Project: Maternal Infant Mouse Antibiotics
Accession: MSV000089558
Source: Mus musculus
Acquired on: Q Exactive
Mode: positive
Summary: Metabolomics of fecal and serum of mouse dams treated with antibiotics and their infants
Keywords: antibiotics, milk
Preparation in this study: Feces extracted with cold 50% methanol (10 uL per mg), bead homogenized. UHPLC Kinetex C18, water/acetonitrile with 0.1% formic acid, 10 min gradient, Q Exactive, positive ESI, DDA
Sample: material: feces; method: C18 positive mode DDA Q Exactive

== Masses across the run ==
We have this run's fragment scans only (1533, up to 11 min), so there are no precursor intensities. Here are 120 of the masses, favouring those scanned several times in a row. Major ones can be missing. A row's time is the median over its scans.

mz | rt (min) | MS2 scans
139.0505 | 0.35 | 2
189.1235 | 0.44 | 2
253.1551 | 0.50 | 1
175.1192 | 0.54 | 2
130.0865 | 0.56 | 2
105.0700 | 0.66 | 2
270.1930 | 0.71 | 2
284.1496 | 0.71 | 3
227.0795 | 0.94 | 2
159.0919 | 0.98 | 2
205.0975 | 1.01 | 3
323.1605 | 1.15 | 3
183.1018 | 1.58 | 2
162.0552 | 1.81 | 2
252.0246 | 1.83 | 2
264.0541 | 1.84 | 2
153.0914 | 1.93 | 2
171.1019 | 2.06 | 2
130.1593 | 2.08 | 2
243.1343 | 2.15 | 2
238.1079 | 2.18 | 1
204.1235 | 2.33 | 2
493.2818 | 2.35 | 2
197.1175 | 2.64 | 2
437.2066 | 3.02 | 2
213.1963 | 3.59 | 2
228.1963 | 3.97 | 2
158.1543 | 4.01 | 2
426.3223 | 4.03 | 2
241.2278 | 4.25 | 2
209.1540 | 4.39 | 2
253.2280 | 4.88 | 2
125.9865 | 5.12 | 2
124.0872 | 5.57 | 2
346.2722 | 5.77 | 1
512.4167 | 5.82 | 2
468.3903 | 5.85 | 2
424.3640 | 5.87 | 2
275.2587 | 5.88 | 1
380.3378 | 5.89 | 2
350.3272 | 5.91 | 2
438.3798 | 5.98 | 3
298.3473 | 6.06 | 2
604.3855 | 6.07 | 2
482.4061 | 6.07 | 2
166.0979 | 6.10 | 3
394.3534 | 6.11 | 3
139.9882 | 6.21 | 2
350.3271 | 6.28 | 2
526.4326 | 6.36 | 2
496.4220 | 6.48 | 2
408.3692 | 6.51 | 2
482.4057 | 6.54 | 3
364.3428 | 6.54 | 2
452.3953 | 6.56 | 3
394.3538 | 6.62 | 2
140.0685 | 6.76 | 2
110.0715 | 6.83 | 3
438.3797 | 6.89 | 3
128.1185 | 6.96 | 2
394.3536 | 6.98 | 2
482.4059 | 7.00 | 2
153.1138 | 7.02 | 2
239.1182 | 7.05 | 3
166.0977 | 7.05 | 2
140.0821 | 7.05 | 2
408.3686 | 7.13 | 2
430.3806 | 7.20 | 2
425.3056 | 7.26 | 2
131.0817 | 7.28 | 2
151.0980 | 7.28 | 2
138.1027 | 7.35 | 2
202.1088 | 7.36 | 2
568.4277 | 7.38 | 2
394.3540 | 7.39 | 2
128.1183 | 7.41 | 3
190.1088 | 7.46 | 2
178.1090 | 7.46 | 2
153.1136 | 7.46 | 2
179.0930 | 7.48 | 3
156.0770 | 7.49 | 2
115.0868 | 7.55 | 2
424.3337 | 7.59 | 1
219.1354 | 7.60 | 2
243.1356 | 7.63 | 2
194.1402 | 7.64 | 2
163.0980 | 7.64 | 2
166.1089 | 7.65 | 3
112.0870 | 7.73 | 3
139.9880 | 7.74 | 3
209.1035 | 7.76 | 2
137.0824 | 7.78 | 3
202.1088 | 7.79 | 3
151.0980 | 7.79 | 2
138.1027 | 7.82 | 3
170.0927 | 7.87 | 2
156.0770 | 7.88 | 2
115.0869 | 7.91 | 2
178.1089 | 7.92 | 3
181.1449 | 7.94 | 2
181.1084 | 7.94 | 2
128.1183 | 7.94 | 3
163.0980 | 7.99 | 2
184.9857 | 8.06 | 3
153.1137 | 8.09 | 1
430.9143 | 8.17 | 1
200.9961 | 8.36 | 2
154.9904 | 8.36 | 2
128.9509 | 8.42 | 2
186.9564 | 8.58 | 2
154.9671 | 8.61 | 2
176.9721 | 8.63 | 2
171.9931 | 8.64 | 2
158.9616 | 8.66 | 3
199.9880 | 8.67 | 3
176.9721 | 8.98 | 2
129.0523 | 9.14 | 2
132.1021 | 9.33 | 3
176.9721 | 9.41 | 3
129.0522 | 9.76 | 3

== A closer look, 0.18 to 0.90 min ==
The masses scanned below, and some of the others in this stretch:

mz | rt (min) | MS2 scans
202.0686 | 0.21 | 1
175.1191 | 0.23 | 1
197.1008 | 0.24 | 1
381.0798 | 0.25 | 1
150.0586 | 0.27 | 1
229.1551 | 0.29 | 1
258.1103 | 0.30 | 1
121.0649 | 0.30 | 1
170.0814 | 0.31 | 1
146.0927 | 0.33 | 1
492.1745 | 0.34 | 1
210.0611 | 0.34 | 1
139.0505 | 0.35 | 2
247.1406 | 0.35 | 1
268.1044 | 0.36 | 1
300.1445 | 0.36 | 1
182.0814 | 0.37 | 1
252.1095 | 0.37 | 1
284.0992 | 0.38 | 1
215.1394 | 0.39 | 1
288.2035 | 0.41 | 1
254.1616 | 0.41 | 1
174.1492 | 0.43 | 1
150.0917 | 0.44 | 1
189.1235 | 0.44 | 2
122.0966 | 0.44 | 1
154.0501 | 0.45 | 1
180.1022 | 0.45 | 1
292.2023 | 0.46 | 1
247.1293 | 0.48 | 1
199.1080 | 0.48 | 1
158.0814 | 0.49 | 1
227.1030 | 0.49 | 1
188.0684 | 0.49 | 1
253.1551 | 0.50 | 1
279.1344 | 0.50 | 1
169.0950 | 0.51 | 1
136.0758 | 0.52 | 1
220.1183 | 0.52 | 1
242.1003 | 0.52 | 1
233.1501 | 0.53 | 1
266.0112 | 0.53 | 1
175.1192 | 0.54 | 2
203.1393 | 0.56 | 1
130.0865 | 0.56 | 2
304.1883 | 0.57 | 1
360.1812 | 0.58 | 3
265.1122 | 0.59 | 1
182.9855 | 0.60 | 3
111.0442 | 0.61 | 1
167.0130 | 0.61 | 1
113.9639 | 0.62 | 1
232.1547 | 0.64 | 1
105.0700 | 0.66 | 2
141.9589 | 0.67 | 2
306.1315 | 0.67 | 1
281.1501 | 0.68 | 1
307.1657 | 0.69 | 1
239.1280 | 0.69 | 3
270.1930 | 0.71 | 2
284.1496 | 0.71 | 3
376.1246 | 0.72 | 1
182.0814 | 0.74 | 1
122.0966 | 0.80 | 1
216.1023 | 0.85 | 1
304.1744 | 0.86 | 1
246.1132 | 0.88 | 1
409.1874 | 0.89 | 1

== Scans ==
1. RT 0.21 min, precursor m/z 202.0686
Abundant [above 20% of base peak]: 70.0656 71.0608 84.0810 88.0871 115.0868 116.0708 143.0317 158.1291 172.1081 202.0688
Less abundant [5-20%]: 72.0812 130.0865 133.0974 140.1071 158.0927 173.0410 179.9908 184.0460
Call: Likely formula C6H13NO5 ([M+Na]+, ion C6H13NNaO5+).
Peak formulas, by exact mass:
- 70.0656: C4H8N+
- 72.0812: C4H10N+
- 84.0810: C5H10N+
- 116.0708: C5H10NO2+
- 143.0317: C4H8NaO4+
- 202.0688: C6H13NNaO5+ precursor
Chance of each structure for C6H13NO5 [M+Na]+:
- 11% Glucosamine, NC1C(O)OC(CO)C(O)C1O
- 7% 2-amino-3,4,5,6-tetrahydroxyhexanal, NC(C=O)C(O)C(O)C(O)CO
- 82% not listed

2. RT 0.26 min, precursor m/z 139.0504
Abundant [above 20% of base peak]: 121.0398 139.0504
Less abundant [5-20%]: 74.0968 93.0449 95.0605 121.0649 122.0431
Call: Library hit: Urocanic acid; C6H6N2O2; [M+H]+; O=C(O)C=Cc1c[nH]cn1. Class: Organoheterocyclic compounds > Azoles.
Peak formulas, by exact mass:
- 93.0449: C5H5N2+
- 95.0605: C5H7N2+
- 121.0398: C6H5N2O+
- 139.0504: C6H7N2O2+ precursor

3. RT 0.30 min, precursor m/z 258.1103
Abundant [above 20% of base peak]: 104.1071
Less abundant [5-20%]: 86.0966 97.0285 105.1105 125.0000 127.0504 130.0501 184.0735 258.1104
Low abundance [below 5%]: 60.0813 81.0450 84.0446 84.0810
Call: Tentative: Glycero-3-phosphocholine (C8H20NO6P, [M+H]+), P(=O)([O-])(OCC[N+](C)(C)C)OCC(O)CO, or a close isomer. Class: Glycerophospholipids.
Peak formulas, by exact mass:
- 60.0813: C3H10N+
- 86.0966: C5H12N+
- 104.1071: C5H14NO+
- 125.0000: C2H6O4P+
- 184.0735: C5H15NO4P+
- 258.1104: C8H21NO6P+ precursor

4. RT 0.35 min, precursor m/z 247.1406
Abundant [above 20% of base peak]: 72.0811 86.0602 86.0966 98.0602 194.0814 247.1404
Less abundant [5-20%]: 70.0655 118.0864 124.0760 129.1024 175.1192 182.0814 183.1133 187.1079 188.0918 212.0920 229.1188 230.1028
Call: Tentative composition C9H19N4O4+. Another ion of the same compound would help confirm this.
Peak formulas, by exact mass:
- 70.0655: C4H8N+
- 72.0811: C4H10N+
- 86.0602: C4H8NO+
- 86.0966: C5H12N+
- 98.0602: C5H8NO+
- 118.0864: C5H12NO2+
- 124.0760: C7H10NO+
- 129.1024: C6H13N2O+
- 175.1192: C6H15N4O2+
- 187.1079: C8H15N2O3+
- 188.0918: C8H14NO4+
- 247.1404: C9H19N4O4+ precursor

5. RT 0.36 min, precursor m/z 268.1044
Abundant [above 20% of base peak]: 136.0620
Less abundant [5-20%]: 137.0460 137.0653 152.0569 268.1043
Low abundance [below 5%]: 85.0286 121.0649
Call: [M+H]+ of C10H13N5O4: Adenosine, Nc1ncnc2c1ncn2C1OC(CO)C(O)C1O. Likely class: Purine nucleosides.
Peak formulas, by exact mass:
- 136.0620: C5H6N5+ protonated adenine
- 137.0460: C5H5N4O+
- 152.0569: C5H6N5O+
- 268.1043: C10H14N5O4+ precursor
Chance of each structure for C10H13N5O4 [M+H]+:
- 91% Adenosine, Nc1ncnc2c1ncn2C1OC(CO)C(O)C1O
- 9% not listed

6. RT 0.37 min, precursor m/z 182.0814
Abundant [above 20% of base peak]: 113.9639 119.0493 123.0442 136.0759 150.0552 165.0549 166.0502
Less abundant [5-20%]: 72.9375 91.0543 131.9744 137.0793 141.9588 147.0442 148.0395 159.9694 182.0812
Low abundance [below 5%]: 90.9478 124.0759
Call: Ion formula C9H12NO3+; adduct and structure open. Likely class: Carboxylic acids and derivatives.
Peak formulas, by exact mass:
- 91.0543: C7H7+
- 119.0493: C8H7O+
- 123.0442: C7H7O2+
- 124.0759: C7H10NO+
- 136.0759: C8H10NO+
- 147.0442: C9H7O2+
- 148.0395: C8H6NO2+
- 150.0552: C8H8NO2+
- 165.0549: C9H9O3+
- 166.0502: C8H8NO3+
- 182.0812: C9H12NO3+ precursor

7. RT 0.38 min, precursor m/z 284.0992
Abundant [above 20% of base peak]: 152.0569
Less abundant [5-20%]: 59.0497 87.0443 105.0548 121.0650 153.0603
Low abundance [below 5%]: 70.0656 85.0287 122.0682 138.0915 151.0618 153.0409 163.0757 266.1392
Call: Tentatively Guanosine, Nc1nc2c(ncn2C2OC(CO)C(O)C2O)c(=O)[nH]1 or a related isomer (C10H13N5O5, [M+H]+). Likely class: Purine nucleosides.
Peak formulas, by exact mass:
- 59.0497: C3H7O+
- 87.0443: C4H7O2+
- 105.0548: C4H9O3+
- 138.0915: C8H12NO+
- 151.0618: C6H7N4O+
- 152.0569: C5H6N5O+
- 153.0409: C5H5N4O2+
Chance of each structure for C10H13N5O5 [M+H]+:
- 15% Guanosine, Nc1nc2c(ncn2C2OC(CO)C(O)C2O)c(=O)[nH]1
- 4% O=c1[nH]c(NC2OCC(O)C(O)C2O)nc2nc[nH]c12
- 3% Crotonoside, Nc1nc(O)nc2c1ncn2C1OC(CO)C(O)C1O
- 78% not listed

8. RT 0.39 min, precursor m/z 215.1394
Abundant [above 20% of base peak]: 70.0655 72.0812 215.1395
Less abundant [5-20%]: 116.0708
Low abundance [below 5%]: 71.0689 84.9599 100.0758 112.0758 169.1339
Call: Likely formula C10H18N2O3 ([M+H]+, ion C10H19N2O3+). Likely class: Carboxylic acids and derivatives.
Peak formulas, by exact mass:
- 70.0655: C4H8N+
- 72.0812: C4H10N+
- 112.0758: C6H10NO+
- 116.0708: C5H10NO2+
- 215.1395: C10H19N2O3+ precursor

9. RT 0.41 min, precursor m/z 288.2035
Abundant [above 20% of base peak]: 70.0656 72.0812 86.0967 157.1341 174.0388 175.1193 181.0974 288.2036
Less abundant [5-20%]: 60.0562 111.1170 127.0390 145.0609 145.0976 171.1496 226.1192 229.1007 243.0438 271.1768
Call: Likely formula C12H25N5O3 ([M+H]+, ion C12H26N5O3+). Likely class: Carboxylic acids and derivatives.
Peak formulas, by exact mass:
- 70.0656: C4H8N+
- 72.0812: C4H10N+
- 86.0967: C5H12N+
- 111.1170: C8H15+
- 127.0390: C6H7O3+
- 145.0609: C5H9N2O3+
- 145.0976: C6H13N2O2+
- 157.1341: C8H17N2O+
- 171.1496: C9H19N2O+
- 175.1193: C6H15N4O2+
- 181.0974: C9H13N2O2+
- 271.1768: C12H23N4O3+
- 288.2036: C12H26N5O3+ precursor
Chance of each structure for C12H25N5O3 [M+H]+:
- 6% Arginylleucine, CC(C)CC(NC(=O)C(N)CCCNC(=N)N)C(=O)O
- 5% LR dipeptide, CC(C)CC(N)C(=O)NC(CCCN=C(N)N)C(=O)O
- 89% not listed

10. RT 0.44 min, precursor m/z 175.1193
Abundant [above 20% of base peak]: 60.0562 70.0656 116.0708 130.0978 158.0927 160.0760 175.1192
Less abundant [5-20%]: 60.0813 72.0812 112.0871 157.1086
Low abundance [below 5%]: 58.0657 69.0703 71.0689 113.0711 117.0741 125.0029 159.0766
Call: Level 2: Arginine | C6H14N4O2 | [M+H]+ | N=C(N)NCCCC(N)C(=O)O. (Organic acids and derivatives > Carboxylic acids and derivatives).
Peak formulas, by exact mass:
- 70.0656: C4H8N+
- 72.0812: C4H10N+
- 112.0871: C5H10N3+
- 113.0711: C5H9N2O+
- 116.0708: C5H10NO2+ from *CCCC(N)C(=O)O
- 130.0978: C5H12N3O+
- 157.1086: C6H13N4O+
- 158.0927: C6H12N3O2+
- 175.1192: C6H15N4O2+ precursor

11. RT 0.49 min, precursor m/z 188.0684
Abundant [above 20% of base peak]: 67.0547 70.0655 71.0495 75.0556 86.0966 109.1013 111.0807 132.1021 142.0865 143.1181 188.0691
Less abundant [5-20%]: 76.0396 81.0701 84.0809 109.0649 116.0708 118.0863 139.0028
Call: Tentative composition C9H11NNaO2+. Another ion of the same compound would help confirm this.

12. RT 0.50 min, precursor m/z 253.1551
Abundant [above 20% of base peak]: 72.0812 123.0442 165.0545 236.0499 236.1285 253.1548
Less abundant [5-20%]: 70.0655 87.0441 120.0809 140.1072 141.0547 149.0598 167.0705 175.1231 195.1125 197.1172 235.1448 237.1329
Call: [M+H]+ of C13H20N2O3; best candidate, uncertain: N-(4-aminobutyl)-3-(3,4-dihydroxyphenyl)propanimidic acid, NCCCCNC(=O)CCc1ccc(O)c(O)c1. Likely class: Phenols.
Peak formulas, by exact mass:
- 70.0655: C4H8N+
- 72.0812: C4H10N+
- 87.0441: C4H7O2+
- 120.0809: C8H10N+
- 123.0442: C7H7O2+
- 140.1072: C8H14NO+
- 141.0547: C7H9O3+
- 149.0598: C9H9O2+
- 165.0545: C9H9O3+
- 167.0705: C9H11O3+
- 175.1231: C11H15N2+
- 195.1125: C10H15N2O2+
- 197.1172: C11H17O3+
- 235.1448: C13H19N2O2+
- 236.1285: C13H18NO3+
- 253.1548: C13H21N2O3+ precursor
Chance of each structure for C13H20N2O3 [M+H]+:
- 70% N-(4-aminobutyl)-3-(3,4-dihydroxyphenyl)propanimidic acid, NCCCCNC(=O)CCc1ccc(O)c(O)c1
- 30% not listed

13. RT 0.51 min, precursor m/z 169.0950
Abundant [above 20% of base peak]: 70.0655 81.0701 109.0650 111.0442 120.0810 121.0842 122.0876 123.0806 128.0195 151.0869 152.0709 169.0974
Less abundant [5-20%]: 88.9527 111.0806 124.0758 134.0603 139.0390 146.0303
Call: Ion formula C8H13N2O2+; adduct and structure open.

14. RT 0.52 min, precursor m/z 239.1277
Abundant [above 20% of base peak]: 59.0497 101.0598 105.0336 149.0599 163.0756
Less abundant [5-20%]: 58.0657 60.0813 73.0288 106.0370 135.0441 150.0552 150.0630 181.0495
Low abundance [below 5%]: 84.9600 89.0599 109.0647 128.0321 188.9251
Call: Tentative composition C13H19O4+.
Peak formulas, by exact mass:
- 59.0497: C3H7O+
- 73.0288: C3H5O2+
- 89.0599: C4H9O2+
- 101.0598: C5H9O2+
- 105.0336: C7H5O+
- 135.0441: C8H7O2+
- 149.0599: C9H9O2+
- 163.0756: C10H11O2+
- 181.0495: C9H9O4+

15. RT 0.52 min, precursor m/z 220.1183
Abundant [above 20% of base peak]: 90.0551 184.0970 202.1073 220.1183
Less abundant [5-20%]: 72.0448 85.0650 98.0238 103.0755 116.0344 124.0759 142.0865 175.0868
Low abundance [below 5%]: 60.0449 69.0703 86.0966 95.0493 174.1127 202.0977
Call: Level 2: pantothenic acid | C9H17NO5 | [M+H]+ | CC(C)(CO)C(O)C(=O)NCCC(=O)O. Compound class: Organic oxygen compounds / Organooxygen compounds.
Peak formulas, by exact mass:
- 69.0703: C5H9+
- 72.0448: C3H6NO+
- 85.0650: C5H9O+
- 86.0966: C5H12N+
- 90.0551: C3H8NO2+
- 95.0493: C6H7O+
- 98.0238: C4H4NO2+
- 103.0755: C5H11O2+ from *C(O)C(C)(C)CO
- 116.0344: C4H6NO3+ from *C(=O)NCCC(=O)O
- 124.0759: C7H10NO+
- 142.0865: C7H12NO2+
- 174.1127: C8H16NO3+
- 184.0970: C9H14NO3+
- 202.1073: C9H16NO4+
- 220.1183: C9H18NO5+ precursor

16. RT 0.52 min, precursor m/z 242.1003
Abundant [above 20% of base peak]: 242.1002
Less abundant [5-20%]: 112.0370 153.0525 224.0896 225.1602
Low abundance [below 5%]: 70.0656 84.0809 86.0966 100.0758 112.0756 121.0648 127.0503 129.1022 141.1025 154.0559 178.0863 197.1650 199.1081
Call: Elutes with scan 15, and together they fit one molecule, C9H17NO5, as [M+H]+ there and [M+Na]+ here. Likely pantothenic acid, CC(C)(CO)C(O)C(=O)NCCC(=O)O (C9H17NO5, [M+Na]+). Likely class: Organooxygen compounds.
Peak formulas, by exact mass:
- 70.0656: C4H8N+
- 84.0809: C5H10N+
- 86.0966: C5H12N+
- 100.0758: C5H10NO+
- 112.0370: C3H7NNaO2+
- 112.0756: C6H10NO+
- 121.0648: C8H9O+
- 153.0525: C6H10NaO3+
- 224.0896: C9H15NNaO4+
- 242.1002: C9H17NNaO5+ precursor
Chance of each structure for C9H17NO5 [M+Na]+:
- 74% pantothenic acid, CC(C)(CO)C(O)C(=O)NCCC(=O)O
- 6% 3-[(2,4-dihydroxy-4-methylpentanoyl)amino]propanoic acid, CC(C)(O)CC(O)C(=O)NCCC(=O)O
- 5% CC(C)(CO)C(O)C(=O)OCCC(N)=O
- 15% not listed

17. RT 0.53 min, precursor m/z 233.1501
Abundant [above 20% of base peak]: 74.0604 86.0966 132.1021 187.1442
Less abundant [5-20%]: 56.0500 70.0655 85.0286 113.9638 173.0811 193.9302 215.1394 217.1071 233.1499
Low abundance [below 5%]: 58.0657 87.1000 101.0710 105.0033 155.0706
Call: Likely formula C10H20N2O4 ([M+H]+, ion C10H21N2O4+). Likely class: Carboxylic acids and derivatives.
Peak formulas, by exact mass:
- 56.0500: C3H6N+
- 58.0657: C3H8N+
- 70.0655: C4H8N+
- 74.0604: C3H8NO+
- 85.0286: C4H5O2+
- 86.0966: C5H12N+
- 101.0710: C4H9N2O+
- 132.1021: C6H14NO2+
- 155.0706: C8H11O3+
- 173.0811: C8H13O4+
- 187.1442: C9H19N2O2+
- 215.1394: C10H19N2O3+
- 233.1499: C10H21N2O4+ precursor

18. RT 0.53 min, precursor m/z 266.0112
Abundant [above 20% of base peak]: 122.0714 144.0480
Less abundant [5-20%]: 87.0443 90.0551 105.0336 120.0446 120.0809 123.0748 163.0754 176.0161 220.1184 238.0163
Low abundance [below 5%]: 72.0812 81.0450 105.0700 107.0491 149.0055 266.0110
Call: Reads as iron adduct ion (FeC10H12NO4+). A better scan would help confirm this.

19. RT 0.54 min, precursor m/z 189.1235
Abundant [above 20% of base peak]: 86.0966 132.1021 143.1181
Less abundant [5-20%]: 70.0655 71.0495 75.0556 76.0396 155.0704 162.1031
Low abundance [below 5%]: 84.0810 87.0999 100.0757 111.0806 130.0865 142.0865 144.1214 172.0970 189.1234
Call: Likely formula C8H16N2O3 ([M+H]+, ion C8H17N2O3+). Likely class: Carboxylic acids and derivatives.
Peak formulas, by exact mass:
- 70.0655: C4H8N+
- 71.0495: C4H7O+
- 75.0556: C2H7N2O+
- 76.0396: C2H6NO2+
- 84.0810: C5H10N+
- 86.0966: C5H12N+
- 132.1021: C6H14NO2+
- 142.0865: C7H12NO2+
- 143.1181: C7H15N2O+
- 172.0970: C8H14NO3+
- 189.1234: C8H17N2O3+ precursor
Chance of each structure for C8H16N2O3 [M+H]+:
- 15% Gly-Ile, CCC(C)C(NC(=O)CN)C(=O)O
- 12% Gly-Leu, CC(C)CC(NC(=O)CN)C(=O)O
- 73% not listed

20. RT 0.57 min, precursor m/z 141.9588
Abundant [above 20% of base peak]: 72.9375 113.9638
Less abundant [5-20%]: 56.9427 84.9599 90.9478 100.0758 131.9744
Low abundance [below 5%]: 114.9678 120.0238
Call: Likely inorganic or metal-containing ion.

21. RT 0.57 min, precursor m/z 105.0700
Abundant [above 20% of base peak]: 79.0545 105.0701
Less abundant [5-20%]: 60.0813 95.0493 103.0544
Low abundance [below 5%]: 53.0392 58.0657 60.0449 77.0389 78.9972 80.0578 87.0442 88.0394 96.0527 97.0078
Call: Ion formula C8H9+; adduct and structure open. Possibly formed in the source.

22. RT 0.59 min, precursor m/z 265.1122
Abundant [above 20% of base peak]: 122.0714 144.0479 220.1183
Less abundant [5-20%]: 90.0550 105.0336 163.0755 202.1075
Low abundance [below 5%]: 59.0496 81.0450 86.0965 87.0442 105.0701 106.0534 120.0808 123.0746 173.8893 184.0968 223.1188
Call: Ion formula C12H17N4OS+; adduct and structure open. Likely class: Diazines. A better scan would help confirm this.
Peak formulas, by exact mass:
- 105.0336: C7H5O+
- 105.0701: C8H9+
- 122.0714: C6H8N3+
- 144.0479: C6H10NOS+

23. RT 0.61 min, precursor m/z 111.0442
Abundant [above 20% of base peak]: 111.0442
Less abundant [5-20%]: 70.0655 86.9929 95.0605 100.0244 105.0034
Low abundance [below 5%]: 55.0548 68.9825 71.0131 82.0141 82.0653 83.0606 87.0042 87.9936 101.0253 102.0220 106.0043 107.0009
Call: Small ions: 71.0131 C3H3O2+, 55.0548 C4H7+. No formula scored well. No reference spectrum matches.

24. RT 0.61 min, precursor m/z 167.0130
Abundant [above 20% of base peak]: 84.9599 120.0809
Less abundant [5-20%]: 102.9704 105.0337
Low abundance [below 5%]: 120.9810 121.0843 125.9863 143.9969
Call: Reads as calcium adduct ion (CaC5H7N2O2+).

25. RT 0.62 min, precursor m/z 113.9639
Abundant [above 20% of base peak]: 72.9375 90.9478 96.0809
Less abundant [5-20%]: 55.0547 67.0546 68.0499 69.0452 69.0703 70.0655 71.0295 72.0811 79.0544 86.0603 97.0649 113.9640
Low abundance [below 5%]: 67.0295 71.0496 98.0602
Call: Reads as iron adduct ion (FeC2H4NO+).

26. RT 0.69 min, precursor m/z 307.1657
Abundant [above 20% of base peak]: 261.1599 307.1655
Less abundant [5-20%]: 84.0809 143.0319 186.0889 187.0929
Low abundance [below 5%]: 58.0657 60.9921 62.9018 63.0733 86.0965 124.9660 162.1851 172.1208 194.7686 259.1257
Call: Tentative composition C16H23N2O4+.
Peak formulas, by exact mass:
- 58.0657: C3H8N+
- 60.9921: CHO3+
- 84.0809: C5H10N+
- 86.0965: C5H12N+
- 261.1599: C15H21N2O2+
- 307.1655: C16H23N2O4+ precursor

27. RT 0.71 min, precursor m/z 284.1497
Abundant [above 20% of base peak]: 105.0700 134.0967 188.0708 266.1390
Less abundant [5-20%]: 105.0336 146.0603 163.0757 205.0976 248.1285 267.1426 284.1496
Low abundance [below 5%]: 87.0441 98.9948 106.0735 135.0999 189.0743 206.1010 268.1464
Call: Likely formula C14H21NO5 ([M+H]+, ion C14H22NO5+).
Peak formulas, by exact mass:
- 105.0336: C7H5O+
- 105.0700: C8H9+
- 134.0967: C9H12N+
- 146.0603: C9H8NO+
- 163.0757: C10H11O2+
- 188.0708: C11H10NO2+
- 248.1285: C14H18NO3+
- 266.1390: C14H20NO4+
- 284.1496: C14H22NO5+ precursor

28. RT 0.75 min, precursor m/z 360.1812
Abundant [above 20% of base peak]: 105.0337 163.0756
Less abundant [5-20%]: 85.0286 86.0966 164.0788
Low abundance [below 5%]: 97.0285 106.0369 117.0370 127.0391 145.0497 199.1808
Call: [M+NH4]+ of C20H22O5; best candidate, uncertain: Di(propylene glycol) dibenzoate, CC(COCC(C)OC(=O)c1ccccc1)OC(=O)c1ccccc1. Likely class: Benzene and substituted derivatives.
Peak formulas, by exact mass:
- 85.0286: C4H5O2+
- 105.0337: C7H5O+
- 127.0391: C6H7O3+
- 163.0756: C10H11O2+
Chance of each structure for C20H22O5 [M+NH4]+:
- 61% Di(propylene glycol) dibenzoate, CC(COCC(C)OC(=O)c1ccccc1)OC(=O)c1ccccc1
- 14% 2-(2-benzoyloxypropoxy)propyl benzoate, CC(COC(=O)c1ccccc1)OCC(C)OC(=O)c1ccccc1
- 6% 2-(1-benzoyloxypropan-2-yloxy)propyl benzoate, CC(COC(=O)c1ccccc1)OC(C)COC(=O)c1ccccc1
- 4% 3-(3-benzoyloxypropoxy)propyl benzoate, O=C(OCCCOCCCOC(=O)c1ccccc1)c1ccccc1
- 15% not listed

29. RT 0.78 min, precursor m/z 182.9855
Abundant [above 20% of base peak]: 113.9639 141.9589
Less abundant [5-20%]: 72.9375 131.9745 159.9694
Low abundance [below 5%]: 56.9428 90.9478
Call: Likely inorganic or metal-containing ion.

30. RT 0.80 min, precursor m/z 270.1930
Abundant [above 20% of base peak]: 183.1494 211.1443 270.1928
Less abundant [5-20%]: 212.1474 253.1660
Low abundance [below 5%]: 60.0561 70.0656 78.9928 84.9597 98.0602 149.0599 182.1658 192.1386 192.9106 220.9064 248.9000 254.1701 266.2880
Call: Tentatively cyclo(L-Leu-Arg), CC(C)CC1NC(=O)C(CCCNC(=N)N)NC1=O or a related isomer (C12H23N5O2, [M+H]+). Likely class: Carboxylic acids and derivatives.
Peak formulas, by exact mass:
- 98.0602: C5H8NO+
- 183.1494: C10H19N2O+
- 211.1443: C11H19N2O2+
- 253.1660: C12H21N4O2+
- 270.1928: C12H24N5O2+ precursor
Chance of each structure for C12H23N5O2 [M+H]+:
- 36% cyclo(L-Leu-Arg), CC(C)CC1NC(=O)C(CCCNC(=N)N)NC1=O
- 8% CCC(C)C1NC(=O)C(CCCNC(=N)N)NC1=O (in silico)
- 56% not listed

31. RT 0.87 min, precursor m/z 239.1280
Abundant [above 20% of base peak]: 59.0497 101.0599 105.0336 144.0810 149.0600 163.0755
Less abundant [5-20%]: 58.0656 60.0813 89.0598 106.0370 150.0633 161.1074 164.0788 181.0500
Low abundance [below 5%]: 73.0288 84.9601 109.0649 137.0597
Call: Tentative composition C13H19O4+.
Peak formulas, by exact mass:
- 59.0497: C3H7O+
- 73.0288: C3H5O2+
- 89.0598: C4H9O2+
- 101.0599: C5H9O2+
- 105.0336: C7H5O+
- 109.0649: C7H9O+
- 137.0597: C8H9O2+
- 149.0600: C9H9O2+
- 163.0755: C10H11O2+
- 181.0500: C9H9O4+

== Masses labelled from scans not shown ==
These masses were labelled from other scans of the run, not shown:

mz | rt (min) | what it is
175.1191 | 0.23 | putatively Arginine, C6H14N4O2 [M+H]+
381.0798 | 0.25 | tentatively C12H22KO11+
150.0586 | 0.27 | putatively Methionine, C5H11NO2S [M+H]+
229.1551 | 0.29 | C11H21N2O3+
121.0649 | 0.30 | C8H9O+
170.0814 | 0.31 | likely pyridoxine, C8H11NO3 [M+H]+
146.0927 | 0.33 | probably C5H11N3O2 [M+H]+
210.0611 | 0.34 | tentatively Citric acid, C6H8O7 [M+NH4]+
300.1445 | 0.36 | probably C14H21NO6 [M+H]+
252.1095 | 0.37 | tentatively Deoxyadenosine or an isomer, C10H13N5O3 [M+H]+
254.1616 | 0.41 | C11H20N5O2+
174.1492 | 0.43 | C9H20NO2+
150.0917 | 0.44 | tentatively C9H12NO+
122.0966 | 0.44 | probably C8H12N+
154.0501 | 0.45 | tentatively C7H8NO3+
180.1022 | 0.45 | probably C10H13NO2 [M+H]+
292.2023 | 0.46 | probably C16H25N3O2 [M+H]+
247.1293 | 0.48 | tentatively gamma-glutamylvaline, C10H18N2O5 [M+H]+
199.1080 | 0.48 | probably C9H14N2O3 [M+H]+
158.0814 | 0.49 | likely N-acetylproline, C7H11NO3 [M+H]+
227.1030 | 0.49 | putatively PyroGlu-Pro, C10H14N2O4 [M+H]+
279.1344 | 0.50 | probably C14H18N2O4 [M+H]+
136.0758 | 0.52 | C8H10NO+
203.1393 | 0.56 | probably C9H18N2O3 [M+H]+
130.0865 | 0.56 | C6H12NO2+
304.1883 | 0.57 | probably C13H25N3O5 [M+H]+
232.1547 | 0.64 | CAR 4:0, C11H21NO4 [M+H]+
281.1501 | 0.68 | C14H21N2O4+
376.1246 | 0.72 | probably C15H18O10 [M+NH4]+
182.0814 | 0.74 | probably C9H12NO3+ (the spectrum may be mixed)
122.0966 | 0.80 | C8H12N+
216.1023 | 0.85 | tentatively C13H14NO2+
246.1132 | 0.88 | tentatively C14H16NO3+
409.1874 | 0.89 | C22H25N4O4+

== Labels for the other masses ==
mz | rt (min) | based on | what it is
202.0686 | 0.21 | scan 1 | probably C6H13NO5 [M+Na]+
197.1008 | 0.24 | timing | probably [M+Na]+ of the molecule that gives 175.1191 (putatively Arginine)
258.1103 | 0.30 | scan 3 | tentatively Glycero-3-phosphocholine or an isomer, C8H20NO6P [M+H]+
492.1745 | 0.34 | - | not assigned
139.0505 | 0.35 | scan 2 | putatively Urocanic acid, C6H6N2O2 [M+H]+
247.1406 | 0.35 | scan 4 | tentatively C9H19N4O4+
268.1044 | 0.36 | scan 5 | Adenosine, C10H13N5O4 [M+H]+
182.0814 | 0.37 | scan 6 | C9H12NO3+
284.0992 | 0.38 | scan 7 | tentatively Guanosine or an isomer, C10H13N5O5 [M+H]+
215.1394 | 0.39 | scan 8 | probably C10H18N2O3 [M+H]+
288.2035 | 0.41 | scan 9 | probably C12H25N5O3 [M+H]+
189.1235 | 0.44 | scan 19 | probably C8H16N2O3 [M+H]+
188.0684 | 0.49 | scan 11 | tentatively C9H11NNaO2+
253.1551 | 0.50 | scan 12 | tentatively N-(4-aminobutyl)-3-(3,4-dihydroxyphenyl)propanimidic acid, C13H20N2O3 [M+H]+
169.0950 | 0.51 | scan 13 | probably C8H13N2O2+
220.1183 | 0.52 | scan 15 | putatively pantothenic acid, C9H17NO5 [M+H]+
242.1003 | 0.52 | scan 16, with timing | probably [M+Na]+ of the molecule that gives 220.1183 (putatively pantothenic acid)
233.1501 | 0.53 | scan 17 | probably C10H20N2O4 [M+H]+
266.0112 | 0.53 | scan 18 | probably an iron adduct ion
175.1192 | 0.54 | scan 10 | putatively Arginine, C6H14N4O2 [M+H]+
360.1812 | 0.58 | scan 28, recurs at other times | tentatively Di(propylene glycol) dibenzoate, C20H22O5 [M+NH4]+, usually a lab contaminant (perhaps background, or a peak's tail)
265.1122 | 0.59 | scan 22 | probably C12H17N4OS+
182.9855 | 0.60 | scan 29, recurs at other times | probably an inorganic or metal-containing ion (perhaps background, or a peak's tail)
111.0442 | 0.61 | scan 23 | not assigned
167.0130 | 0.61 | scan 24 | probably a calcium adduct ion
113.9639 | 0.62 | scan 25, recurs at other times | probably an iron adduct ion (perhaps background, or a peak's tail)
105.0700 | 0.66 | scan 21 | probably C8H9+
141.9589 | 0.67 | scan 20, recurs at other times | probably an inorganic or metal-containing ion (perhaps background, or a peak's tail)
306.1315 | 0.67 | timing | probably [M+Na]+ of the molecule that gives 284.1496 (C14H21NO5)
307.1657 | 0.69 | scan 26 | tentatively C16H23N2O4+
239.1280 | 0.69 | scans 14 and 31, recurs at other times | tentatively C13H19O4+ (perhaps background, or a peak's tail)
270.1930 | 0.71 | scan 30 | tentatively cyclo(L-Leu-Arg) or an isomer, C12H23N5O2 [M+H]+
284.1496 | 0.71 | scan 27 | probably C14H21NO5 [M+H]+
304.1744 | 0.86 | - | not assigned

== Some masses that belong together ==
- At 0.23 min, 2 masses probably come from one molecule, putatively Arginine (C6H14N4O2): 175.1191 [M+H]+ and 197.1008 [M+Na]+.
- At 0.52 min, 2 masses probably come from one molecule, putatively pantothenic acid (C9H17NO5): 220.1183 [M+H]+ and 242.1003 [M+Na]+.
- At 0.71 min, 2 masses probably come from one molecule, C14H21NO5: 284.1496 [M+H]+ and 306.1315 [M+Na]+.